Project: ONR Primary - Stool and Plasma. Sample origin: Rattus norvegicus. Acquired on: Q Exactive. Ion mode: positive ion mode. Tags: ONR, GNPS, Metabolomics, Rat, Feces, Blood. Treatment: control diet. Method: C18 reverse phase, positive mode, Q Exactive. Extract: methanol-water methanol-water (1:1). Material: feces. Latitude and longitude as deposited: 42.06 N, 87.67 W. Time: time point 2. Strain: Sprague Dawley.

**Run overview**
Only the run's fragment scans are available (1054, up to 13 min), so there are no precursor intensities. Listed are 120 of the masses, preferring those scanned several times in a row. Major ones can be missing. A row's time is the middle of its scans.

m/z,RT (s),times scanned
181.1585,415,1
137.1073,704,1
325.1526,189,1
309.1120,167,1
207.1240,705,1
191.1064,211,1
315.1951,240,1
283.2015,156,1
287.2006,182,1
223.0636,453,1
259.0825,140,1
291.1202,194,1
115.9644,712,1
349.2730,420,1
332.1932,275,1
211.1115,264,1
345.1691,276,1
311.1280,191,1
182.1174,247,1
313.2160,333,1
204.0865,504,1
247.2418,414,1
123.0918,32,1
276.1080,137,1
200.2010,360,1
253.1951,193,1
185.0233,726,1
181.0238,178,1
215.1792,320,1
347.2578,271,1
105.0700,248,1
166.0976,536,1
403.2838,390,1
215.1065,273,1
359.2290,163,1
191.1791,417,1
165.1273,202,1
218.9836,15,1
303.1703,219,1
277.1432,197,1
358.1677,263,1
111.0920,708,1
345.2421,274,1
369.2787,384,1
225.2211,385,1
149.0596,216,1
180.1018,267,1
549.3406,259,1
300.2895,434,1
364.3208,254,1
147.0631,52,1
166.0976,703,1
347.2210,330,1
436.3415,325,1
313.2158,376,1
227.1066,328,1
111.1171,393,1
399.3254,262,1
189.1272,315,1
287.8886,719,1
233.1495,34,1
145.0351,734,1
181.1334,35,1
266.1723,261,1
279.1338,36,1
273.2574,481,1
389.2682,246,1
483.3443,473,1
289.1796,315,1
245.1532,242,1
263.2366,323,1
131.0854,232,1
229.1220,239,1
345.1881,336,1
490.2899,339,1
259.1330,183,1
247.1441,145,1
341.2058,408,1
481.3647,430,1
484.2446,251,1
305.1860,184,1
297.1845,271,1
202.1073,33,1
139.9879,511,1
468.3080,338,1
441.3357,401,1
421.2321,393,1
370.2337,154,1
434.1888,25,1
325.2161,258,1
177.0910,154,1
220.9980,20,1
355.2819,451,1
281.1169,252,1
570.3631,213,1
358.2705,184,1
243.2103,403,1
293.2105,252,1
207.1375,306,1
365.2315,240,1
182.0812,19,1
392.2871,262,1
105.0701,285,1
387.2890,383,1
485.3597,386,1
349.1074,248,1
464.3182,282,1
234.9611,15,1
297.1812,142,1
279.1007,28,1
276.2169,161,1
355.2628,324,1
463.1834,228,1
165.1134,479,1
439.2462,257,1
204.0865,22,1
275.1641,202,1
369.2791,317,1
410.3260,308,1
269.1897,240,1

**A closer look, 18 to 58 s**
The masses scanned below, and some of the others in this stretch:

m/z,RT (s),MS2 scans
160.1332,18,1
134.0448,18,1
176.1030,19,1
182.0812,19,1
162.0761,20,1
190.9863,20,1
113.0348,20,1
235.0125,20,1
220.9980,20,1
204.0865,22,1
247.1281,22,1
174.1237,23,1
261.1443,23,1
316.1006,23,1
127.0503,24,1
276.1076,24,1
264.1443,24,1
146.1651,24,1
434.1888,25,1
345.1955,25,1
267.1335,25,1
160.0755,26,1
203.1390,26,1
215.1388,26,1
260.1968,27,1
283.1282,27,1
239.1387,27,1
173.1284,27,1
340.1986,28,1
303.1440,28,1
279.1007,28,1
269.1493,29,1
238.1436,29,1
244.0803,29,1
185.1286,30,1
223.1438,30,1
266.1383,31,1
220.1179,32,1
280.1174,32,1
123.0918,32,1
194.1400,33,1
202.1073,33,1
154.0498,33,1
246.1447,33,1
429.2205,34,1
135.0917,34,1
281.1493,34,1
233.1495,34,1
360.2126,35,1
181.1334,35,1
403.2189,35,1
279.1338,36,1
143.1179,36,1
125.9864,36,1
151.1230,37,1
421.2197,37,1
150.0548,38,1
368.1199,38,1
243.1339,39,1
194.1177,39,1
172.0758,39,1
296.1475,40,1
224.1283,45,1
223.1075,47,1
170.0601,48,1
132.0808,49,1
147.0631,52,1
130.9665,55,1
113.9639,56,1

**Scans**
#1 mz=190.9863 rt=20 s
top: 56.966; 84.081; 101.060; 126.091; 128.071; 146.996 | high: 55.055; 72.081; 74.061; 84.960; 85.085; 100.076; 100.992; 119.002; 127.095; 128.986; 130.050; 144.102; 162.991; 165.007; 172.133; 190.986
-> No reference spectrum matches. Formula: undetermined. Precursor loses CO to 162.991, CO2 to 146.996.

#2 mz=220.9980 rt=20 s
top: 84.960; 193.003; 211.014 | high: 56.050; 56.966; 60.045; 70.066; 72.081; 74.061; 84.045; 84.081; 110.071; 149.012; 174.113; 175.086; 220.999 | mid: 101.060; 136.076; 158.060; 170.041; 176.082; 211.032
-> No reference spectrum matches. Formula: undetermined. Precursor loses CO to 193.003. Fragments with one fitting formula: 84.045 C4H6NO+. Commonly read as 84.045 (glutamate or glutamine fragment), though other structures fit.

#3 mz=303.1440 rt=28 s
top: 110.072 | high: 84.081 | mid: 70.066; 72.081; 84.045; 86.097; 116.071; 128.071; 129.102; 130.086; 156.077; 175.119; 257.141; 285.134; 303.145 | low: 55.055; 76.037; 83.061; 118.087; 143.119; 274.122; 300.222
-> Ion C15H19N4O3+, likely [M+H]+ of C15H18N4O3; structure open. (p = 0.89). Likely class: Carboxylic acids and derivatives.
Chance of each structure for C15H18N4O3 [M+H]+: Histidinyl-Phenylalanine, NC(Cc1cnc[nH]1)C(=O)NC(Cc1ccccc1)C(=O)O (16%); Phe-his, NC(Cc1ccccc1)C(=O)NC(Cc1cnc[nH]1)C(=O)O (6%); none of these (78%)
Fragment ions: 70.066 C4H8N+; 72.081 C4H10N+; 84.045 C4H6NO+; 84.081 C5H10N+; 86.097 C5H12N+; 110.072 C5H8N3+ (C10H11NO3 lost); 116.071 C5H10NO2+ (C10H9N3O lost); 128.071 C6H10NO2+ (C9H9N3O lost); 129.102 C6H13N2O+ (C9H6N2O2 lost); 130.086 C6H12NO2+ (C9H7N3O lost); 156.077 C6H10N3O2+ (C9H9NO lost); 257.141 C14H17N4O+ (CH2O2 lost); 285.134 C15H17N4O2+ (H2O lost); 303.145 C15H19N4O3+ (precursor)

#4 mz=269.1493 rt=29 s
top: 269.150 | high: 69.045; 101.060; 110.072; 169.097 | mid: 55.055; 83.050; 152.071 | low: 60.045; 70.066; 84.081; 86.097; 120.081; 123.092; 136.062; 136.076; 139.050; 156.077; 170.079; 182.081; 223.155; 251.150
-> Best ion formula, uncertain: C13H21N2O4+. Another ion of the same compound would help confirm this. (p = 0.81).
Fragment ions: 55.055 C4H7+; 60.045 C2H6NO+; 69.045 C3H5N2+; 70.066 C4H8N+ (C9H13NO4 lost); 83.050 C5H7O+ (C8H14N2O3 lost); 84.081 C5H10N+ (C8H11NO4 lost); 86.097 C5H12N+ (C8H9NO4 lost); 101.060 C5H9O2+ (C8H12N2O2 lost); 120.081 C8H10N+ (C5H11NO4 lost); 123.092 C7H11N2+ (C6H10O4 lost); 136.076 C8H10NO+ (C5H11NO3 lost); 139.050 C6H7N2O2+ (C7H14O2 lost); 152.071 C8H10NO2+ (C5H11NO2 lost); 169.097 C8H13N2O2+ (C5H8O2 lost); 182.081 C9H12NO3+ (C4H9NO lost); 269.150 C13H21N2O4+ (precursor)

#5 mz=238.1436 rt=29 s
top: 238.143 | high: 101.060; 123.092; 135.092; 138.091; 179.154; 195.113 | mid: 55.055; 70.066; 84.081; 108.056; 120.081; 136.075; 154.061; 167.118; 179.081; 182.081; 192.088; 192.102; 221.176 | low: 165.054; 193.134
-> Composition C13H20NO3+; not identified further. A better scan would help confirm this.

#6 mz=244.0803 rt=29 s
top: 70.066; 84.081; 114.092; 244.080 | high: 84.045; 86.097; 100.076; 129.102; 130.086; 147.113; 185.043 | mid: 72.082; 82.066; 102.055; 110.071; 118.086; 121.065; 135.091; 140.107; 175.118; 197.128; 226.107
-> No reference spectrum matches. Formula: undetermined. Fragments with one fitting formula: 140.107 C8H14NO+, 130.086 C6H12NO2+, 118.086 C5H12NO2+, 114.092 C6H12NO+, 110.071 C5H8N3+, 102.055 C4H8NO2+, 100.076 C5H10NO+, 86.097 C5H12N+, 84.081 C5H10N+, 84.045 C4H6NO+. Commonly read as 86.097 (leucine or isoleucine immonium), 84.081 (lysine or pipecolate immonium), 84.045 (glutamate or glutamine fragment), though other structures fit.

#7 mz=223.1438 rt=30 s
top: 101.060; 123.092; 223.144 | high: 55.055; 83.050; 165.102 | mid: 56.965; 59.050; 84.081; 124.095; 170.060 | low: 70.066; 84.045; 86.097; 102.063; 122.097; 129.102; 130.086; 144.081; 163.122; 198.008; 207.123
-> Best ion formula, uncertain: C12H19N2O2+. (p = 0.84).
Fragment ions: 55.055 C4H7+ (C8H12N2O2 lost); 59.050 C3H7O+ (C9H12N2O lost); 83.050 C5H7O+ (C7H12N2O lost); 84.081 C5H10N+ (C7H9NO2 lost); 101.060 C5H9O2+ (C7H10N2 lost); 123.092 C7H11N2+ (C5H8O2 lost); 165.102 C9H13N2O+ (C3H6O lost); 223.144 C12H19N2O2+ (precursor)

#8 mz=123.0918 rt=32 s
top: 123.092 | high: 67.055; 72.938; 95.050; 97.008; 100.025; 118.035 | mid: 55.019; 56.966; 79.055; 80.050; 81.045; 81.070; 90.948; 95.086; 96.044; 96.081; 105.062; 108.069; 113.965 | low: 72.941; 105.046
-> Best ion formula, uncertain: C7H11N2+. May be an in-source fragment.

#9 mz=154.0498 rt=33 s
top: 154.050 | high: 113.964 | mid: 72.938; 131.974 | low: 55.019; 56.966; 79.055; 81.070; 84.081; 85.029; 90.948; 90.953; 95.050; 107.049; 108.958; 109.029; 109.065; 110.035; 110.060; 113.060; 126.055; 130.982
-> Reads as inorganic or metal-containing ion. (p = 0.80)

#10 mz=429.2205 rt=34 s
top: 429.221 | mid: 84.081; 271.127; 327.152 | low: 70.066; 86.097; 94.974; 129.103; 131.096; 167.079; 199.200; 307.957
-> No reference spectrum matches. Tentative formulas, best first: C24H33N2O3S+ 0.33. Fragments with one fitting formula: 129.103 C6H13N2O+, 84.081 C5H10N+, 70.066 C4H8N+. Commonly read as 84.081 (lysine or pipecolate immonium), 70.066 (proline immonium), though other structures fit.

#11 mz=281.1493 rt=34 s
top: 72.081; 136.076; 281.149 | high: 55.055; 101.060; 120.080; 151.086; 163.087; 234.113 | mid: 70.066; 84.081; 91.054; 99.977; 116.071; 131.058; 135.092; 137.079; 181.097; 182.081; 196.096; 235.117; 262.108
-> [M+H]+ of C14H20N2O4; a weak lead is Val-Tyr, CC(C)C(N)C(=O)NC(Cc1ccc(O)cc1)C(=O)O or something close to it. (p = 0.54).
Fragment ions: 55.055 C4H7+; 70.066 C4H8N+; 72.081 C4H10N+; 84.081 C5H10N+ (C9H11NO4 lost); 91.054 C7H7+ (C7H14N2O4 lost); 101.060 C5H9O2+ (C9H12N2O2 lost); 116.071 C5H10NO2+ (C9H11NO2 lost); 120.080 C8H10N+ (C6H11NO4 lost); 135.092 C8H11N2+ (C6H10O4 lost); 136.076 C8H10NO+ (C6H11NO3 lost); 151.086 C8H11N2O+ (C6H10O3 lost); 163.087 C9H11N2O+ (C5H10O3 lost); 181.097 C9H13N2O2+ (C5H8O2 lost); 182.081 C9H12NO3+ (C5H9NO lost); 196.096 C10H14NO3+ (C4H7NO lost); 234.113 C13H16NO3+ (CH5NO lost); 281.149 C14H21N2O4+ (precursor)

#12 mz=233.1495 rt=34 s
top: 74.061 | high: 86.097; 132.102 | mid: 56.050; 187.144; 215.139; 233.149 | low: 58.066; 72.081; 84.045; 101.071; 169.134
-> Ion C10H21N2O4+, likely [M+H]+ of C10H20N2O4; structure open. (p = 0.99).
Fragment ions: 56.050 C3H6N+ (C7H15NO4 lost); 74.061 C3H8NO+ (C7H13NO3 lost); 86.097 C5H12N+ (C5H9NO4 lost); 132.102 C6H14NO2+ (C4H7NO2 lost); 187.144 C9H19N2O2+ (CH2O2 lost); 215.139 C10H19N2O3+ (H2O lost); 233.149 C10H21N2O4+ (precursor)

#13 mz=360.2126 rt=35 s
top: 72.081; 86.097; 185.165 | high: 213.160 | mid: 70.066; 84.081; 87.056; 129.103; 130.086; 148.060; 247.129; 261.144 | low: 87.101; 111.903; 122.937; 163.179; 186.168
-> Ion C16H30N3O6+, likely [M+H]+ of C16H29N3O6; structure open. (p = 0.97).
Chance of each structure for C16H29N3O6 [M+H]+: Leu-Val-Glu, CC(C)CC(N)C(=O)NC(C(=O)NC(CCC(=O)O)C(=O)O)C(C)C (18%); Ile-Val-Glu, CCC(C)C(N)C(=O)NC(C(=O)NC(CCC(=O)O)C(=O)O)C(C)C (9%); Val-Leu-Glu, CC(C)CC(NC(=O)C(N)C(C)C)C(=O)NC(CCC(=O)O)C(=O)O (4%); none of these (69%)
Fragment ions: 70.066 C4H8N+; 72.081 C4H10N+; 84.081 C5H10N+; 86.097 C5H12N+; 87.056 C3H7N2O+; 129.103 C6H13N2O+; 130.086 C6H12NO2+; 148.060 C5H10NO4+; 185.165 C10H21N2O+ (C6H9NO5 lost); 213.160 C11H21N2O2+ (C5H9NO4 lost); 247.129 C10H19N2O5+ (C6H11NO lost); 261.144 C11H21N2O5+ (C5H9NO lost)

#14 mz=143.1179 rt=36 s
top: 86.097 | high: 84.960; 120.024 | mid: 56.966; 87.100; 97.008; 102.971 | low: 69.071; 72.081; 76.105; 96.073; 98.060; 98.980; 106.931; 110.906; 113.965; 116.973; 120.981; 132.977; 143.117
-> Ion C7H15N2O+, likely [M+H]+ of C7H14N2O; structure open. (p = 0.82).
Fragment ions: 86.097 C5H12N+ (C2H3NO lost); 143.117 C7H15N2O+ (precursor)

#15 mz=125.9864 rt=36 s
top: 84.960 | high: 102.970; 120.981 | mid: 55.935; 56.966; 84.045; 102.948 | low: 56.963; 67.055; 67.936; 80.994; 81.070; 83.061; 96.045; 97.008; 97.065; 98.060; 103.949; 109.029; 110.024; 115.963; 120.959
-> Likely calcium adduct ion: CaC3H4NO2+. (p = 0.65)

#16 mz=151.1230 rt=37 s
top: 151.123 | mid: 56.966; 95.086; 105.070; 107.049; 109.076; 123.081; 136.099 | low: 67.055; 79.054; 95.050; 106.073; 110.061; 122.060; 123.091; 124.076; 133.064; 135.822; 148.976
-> Composition C9H15N2+; not identified further.

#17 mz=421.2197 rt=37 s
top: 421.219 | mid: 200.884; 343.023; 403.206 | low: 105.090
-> Best ion formula, uncertain: C21H34NaO7+. A better scan would help confirm this.

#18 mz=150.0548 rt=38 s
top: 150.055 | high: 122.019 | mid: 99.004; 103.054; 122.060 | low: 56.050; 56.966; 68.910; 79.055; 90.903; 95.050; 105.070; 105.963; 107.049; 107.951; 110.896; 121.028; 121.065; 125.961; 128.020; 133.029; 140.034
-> Composition C8H8NO2+; not identified further.

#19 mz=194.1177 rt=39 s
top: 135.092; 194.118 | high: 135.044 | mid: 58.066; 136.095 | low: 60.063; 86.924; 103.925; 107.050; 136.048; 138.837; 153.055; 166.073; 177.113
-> Best ion formula, uncertain: C11H16NO2+.

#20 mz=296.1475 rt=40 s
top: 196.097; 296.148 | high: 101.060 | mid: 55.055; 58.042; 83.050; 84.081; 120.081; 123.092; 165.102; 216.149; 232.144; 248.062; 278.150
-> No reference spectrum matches. Formula: undetermined. Fragments with one fitting formula: 165.102 C9H13N2O+, 123.092 C7H11N2+, 120.081 C8H10N+, 101.060 C5H9O2+, 84.081 C5H10N+, 83.050 C5H7O+. Commonly read as 120.081 (phenylalanine immonium), though other structures fit.

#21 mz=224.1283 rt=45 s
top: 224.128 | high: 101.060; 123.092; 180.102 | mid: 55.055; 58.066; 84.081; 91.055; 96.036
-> Best ion formula, uncertain: C12H18NO3+. A better scan would help confirm this. (p = 0.85).
Fragment ions: 55.055 C4H7+ (C8H11NO3 lost); 58.066 C3H8N+ (C9H10O3 lost); 84.081 C5H10N+ (C7H8O3 lost); 91.055 C7H7+ (C5H11NO3 lost); 101.060 C5H9O2+ (C7H9NO lost); 180.102 C10H14NO2+ (C2H4O lost); 224.128 C12H18NO3+ (precursor)

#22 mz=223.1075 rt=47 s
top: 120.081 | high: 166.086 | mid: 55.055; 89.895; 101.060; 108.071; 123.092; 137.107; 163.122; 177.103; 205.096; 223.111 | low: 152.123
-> Likely Glycyl-phenylalanine, NCC(=O)NC(Cc1ccccc1)C(=O)O or a close isomer (C11H14N2O3, [M+H]+). (p = 0.90).
Fragment ions: 55.055 C4H7+ (C7H8N2O3 lost); 101.060 C5H9O2+ (C6H6N2O lost); 120.081 C8H10N+ (C3H5NO3 lost); 123.092 C7H11N2+ (C4H4O3 lost); 137.107 C8H13N2+ (C3H2O3 lost); 166.086 C9H12NO2+ (C2H3NO lost); 177.103 C10H13N2O+ (CH2O2 lost); 223.111 C11H15N2O3+ (precursor)

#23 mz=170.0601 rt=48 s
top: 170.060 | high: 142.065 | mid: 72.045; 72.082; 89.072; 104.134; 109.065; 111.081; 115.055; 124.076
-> Composition C11H8NO+; not identified further.

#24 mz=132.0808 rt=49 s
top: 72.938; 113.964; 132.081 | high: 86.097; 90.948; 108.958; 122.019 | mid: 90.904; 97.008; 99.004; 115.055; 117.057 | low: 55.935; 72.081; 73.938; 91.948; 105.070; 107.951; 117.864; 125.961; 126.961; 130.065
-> Best ion formula, uncertain: C9H10N+. Much of the strong signal is not assigned to this ion.

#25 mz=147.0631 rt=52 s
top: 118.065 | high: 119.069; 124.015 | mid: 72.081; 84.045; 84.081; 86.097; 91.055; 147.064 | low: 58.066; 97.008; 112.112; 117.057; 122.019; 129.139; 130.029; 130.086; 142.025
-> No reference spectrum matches. Formula: undetermined.

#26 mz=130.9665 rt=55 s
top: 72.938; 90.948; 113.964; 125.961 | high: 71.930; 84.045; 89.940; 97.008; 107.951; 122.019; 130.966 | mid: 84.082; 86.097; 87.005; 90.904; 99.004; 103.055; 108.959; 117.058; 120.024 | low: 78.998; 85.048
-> Reads as inorganic or metal-containing ion. (p = 0.80)

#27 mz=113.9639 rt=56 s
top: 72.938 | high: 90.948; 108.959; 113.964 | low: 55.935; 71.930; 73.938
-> Likely iron adduct ion: FeC2H4NO+. (p = 0.97)

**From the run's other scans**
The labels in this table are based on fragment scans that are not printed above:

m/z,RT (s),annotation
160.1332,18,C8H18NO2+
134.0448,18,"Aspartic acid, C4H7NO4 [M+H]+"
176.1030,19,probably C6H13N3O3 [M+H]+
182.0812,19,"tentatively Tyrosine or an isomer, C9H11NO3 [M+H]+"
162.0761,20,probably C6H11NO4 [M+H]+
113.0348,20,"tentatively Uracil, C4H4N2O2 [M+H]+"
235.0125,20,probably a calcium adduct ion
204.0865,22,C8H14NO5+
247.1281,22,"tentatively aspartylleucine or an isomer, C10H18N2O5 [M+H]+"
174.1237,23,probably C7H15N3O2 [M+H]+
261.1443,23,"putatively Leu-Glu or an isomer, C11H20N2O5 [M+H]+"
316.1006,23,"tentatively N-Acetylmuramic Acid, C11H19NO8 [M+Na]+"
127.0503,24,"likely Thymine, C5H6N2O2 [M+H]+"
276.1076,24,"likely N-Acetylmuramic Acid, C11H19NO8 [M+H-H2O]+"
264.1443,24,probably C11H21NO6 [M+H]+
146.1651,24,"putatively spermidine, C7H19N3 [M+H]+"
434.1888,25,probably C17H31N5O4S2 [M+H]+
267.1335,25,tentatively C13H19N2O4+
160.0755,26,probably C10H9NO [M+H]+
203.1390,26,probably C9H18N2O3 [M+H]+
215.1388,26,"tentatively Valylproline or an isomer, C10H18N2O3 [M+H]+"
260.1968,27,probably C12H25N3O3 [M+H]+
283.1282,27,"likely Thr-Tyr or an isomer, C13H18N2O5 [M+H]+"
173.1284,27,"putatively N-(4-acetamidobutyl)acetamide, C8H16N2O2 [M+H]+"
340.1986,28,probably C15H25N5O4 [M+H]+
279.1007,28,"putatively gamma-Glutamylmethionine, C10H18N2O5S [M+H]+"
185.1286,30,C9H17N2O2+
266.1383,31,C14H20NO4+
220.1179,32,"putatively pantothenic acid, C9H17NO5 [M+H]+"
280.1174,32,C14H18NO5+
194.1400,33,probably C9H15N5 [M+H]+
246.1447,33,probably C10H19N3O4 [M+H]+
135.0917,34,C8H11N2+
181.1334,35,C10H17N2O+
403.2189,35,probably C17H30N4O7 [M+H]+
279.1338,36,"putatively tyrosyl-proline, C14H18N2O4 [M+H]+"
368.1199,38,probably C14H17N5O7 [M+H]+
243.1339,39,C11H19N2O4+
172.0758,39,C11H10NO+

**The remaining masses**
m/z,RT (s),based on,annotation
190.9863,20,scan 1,not assigned
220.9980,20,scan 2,not assigned
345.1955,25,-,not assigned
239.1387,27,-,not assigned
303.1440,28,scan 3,probably C15H18N4O3 [M+H]+
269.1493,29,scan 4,tentatively C13H21N2O4+
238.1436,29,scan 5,probably C13H20NO3+
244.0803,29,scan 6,not assigned
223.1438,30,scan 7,tentatively C12H19N2O2+
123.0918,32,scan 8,tentatively C7H11N2+
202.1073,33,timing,probably [M+H-H2O]+ of the molecule that gives 220.1179 (putatively pantothenic acid)
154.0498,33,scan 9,probably an inorganic or metal-containing ion
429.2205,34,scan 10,not assigned
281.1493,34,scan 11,"tentatively Val-Tyr or an isomer, C14H20N2O4 [M+H]+"
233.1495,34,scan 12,probably C10H20N2O4 [M+H]+
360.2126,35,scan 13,probably C16H29N3O6 [M+H]+
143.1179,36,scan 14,probably C7H14N2O [M+H]+
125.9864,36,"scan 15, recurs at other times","probably a calcium adduct ion (perhaps background, or a peak's tail)"
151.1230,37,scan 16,probably C9H15N2+
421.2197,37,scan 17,tentatively C21H34NaO7+
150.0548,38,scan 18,probably C8H8NO2+
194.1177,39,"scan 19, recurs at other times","tentatively C11H16NO2+ (perhaps background, or a peak's tail)"
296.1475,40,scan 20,not assigned
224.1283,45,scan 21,tentatively C12H18NO3+
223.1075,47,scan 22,"likely Glycyl-phenylalanine or an isomer, C11H14N2O3 [M+H]+"
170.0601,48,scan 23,probably C11H8NO+
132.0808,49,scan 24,tentatively C9H10N+ (the spectrum may be mixed)
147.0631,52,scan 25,not assigned
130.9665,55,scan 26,probably an inorganic or metal-containing ion
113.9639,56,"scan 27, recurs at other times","probably an iron adduct ion (perhaps background, or a peak's tail)"

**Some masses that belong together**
- At 32 s, 2 masses probably come from one molecule, putatively pantothenic acid (C9H17NO5): 220.1179 [M+H]+ and 202.1073 [M+H-H2O]+.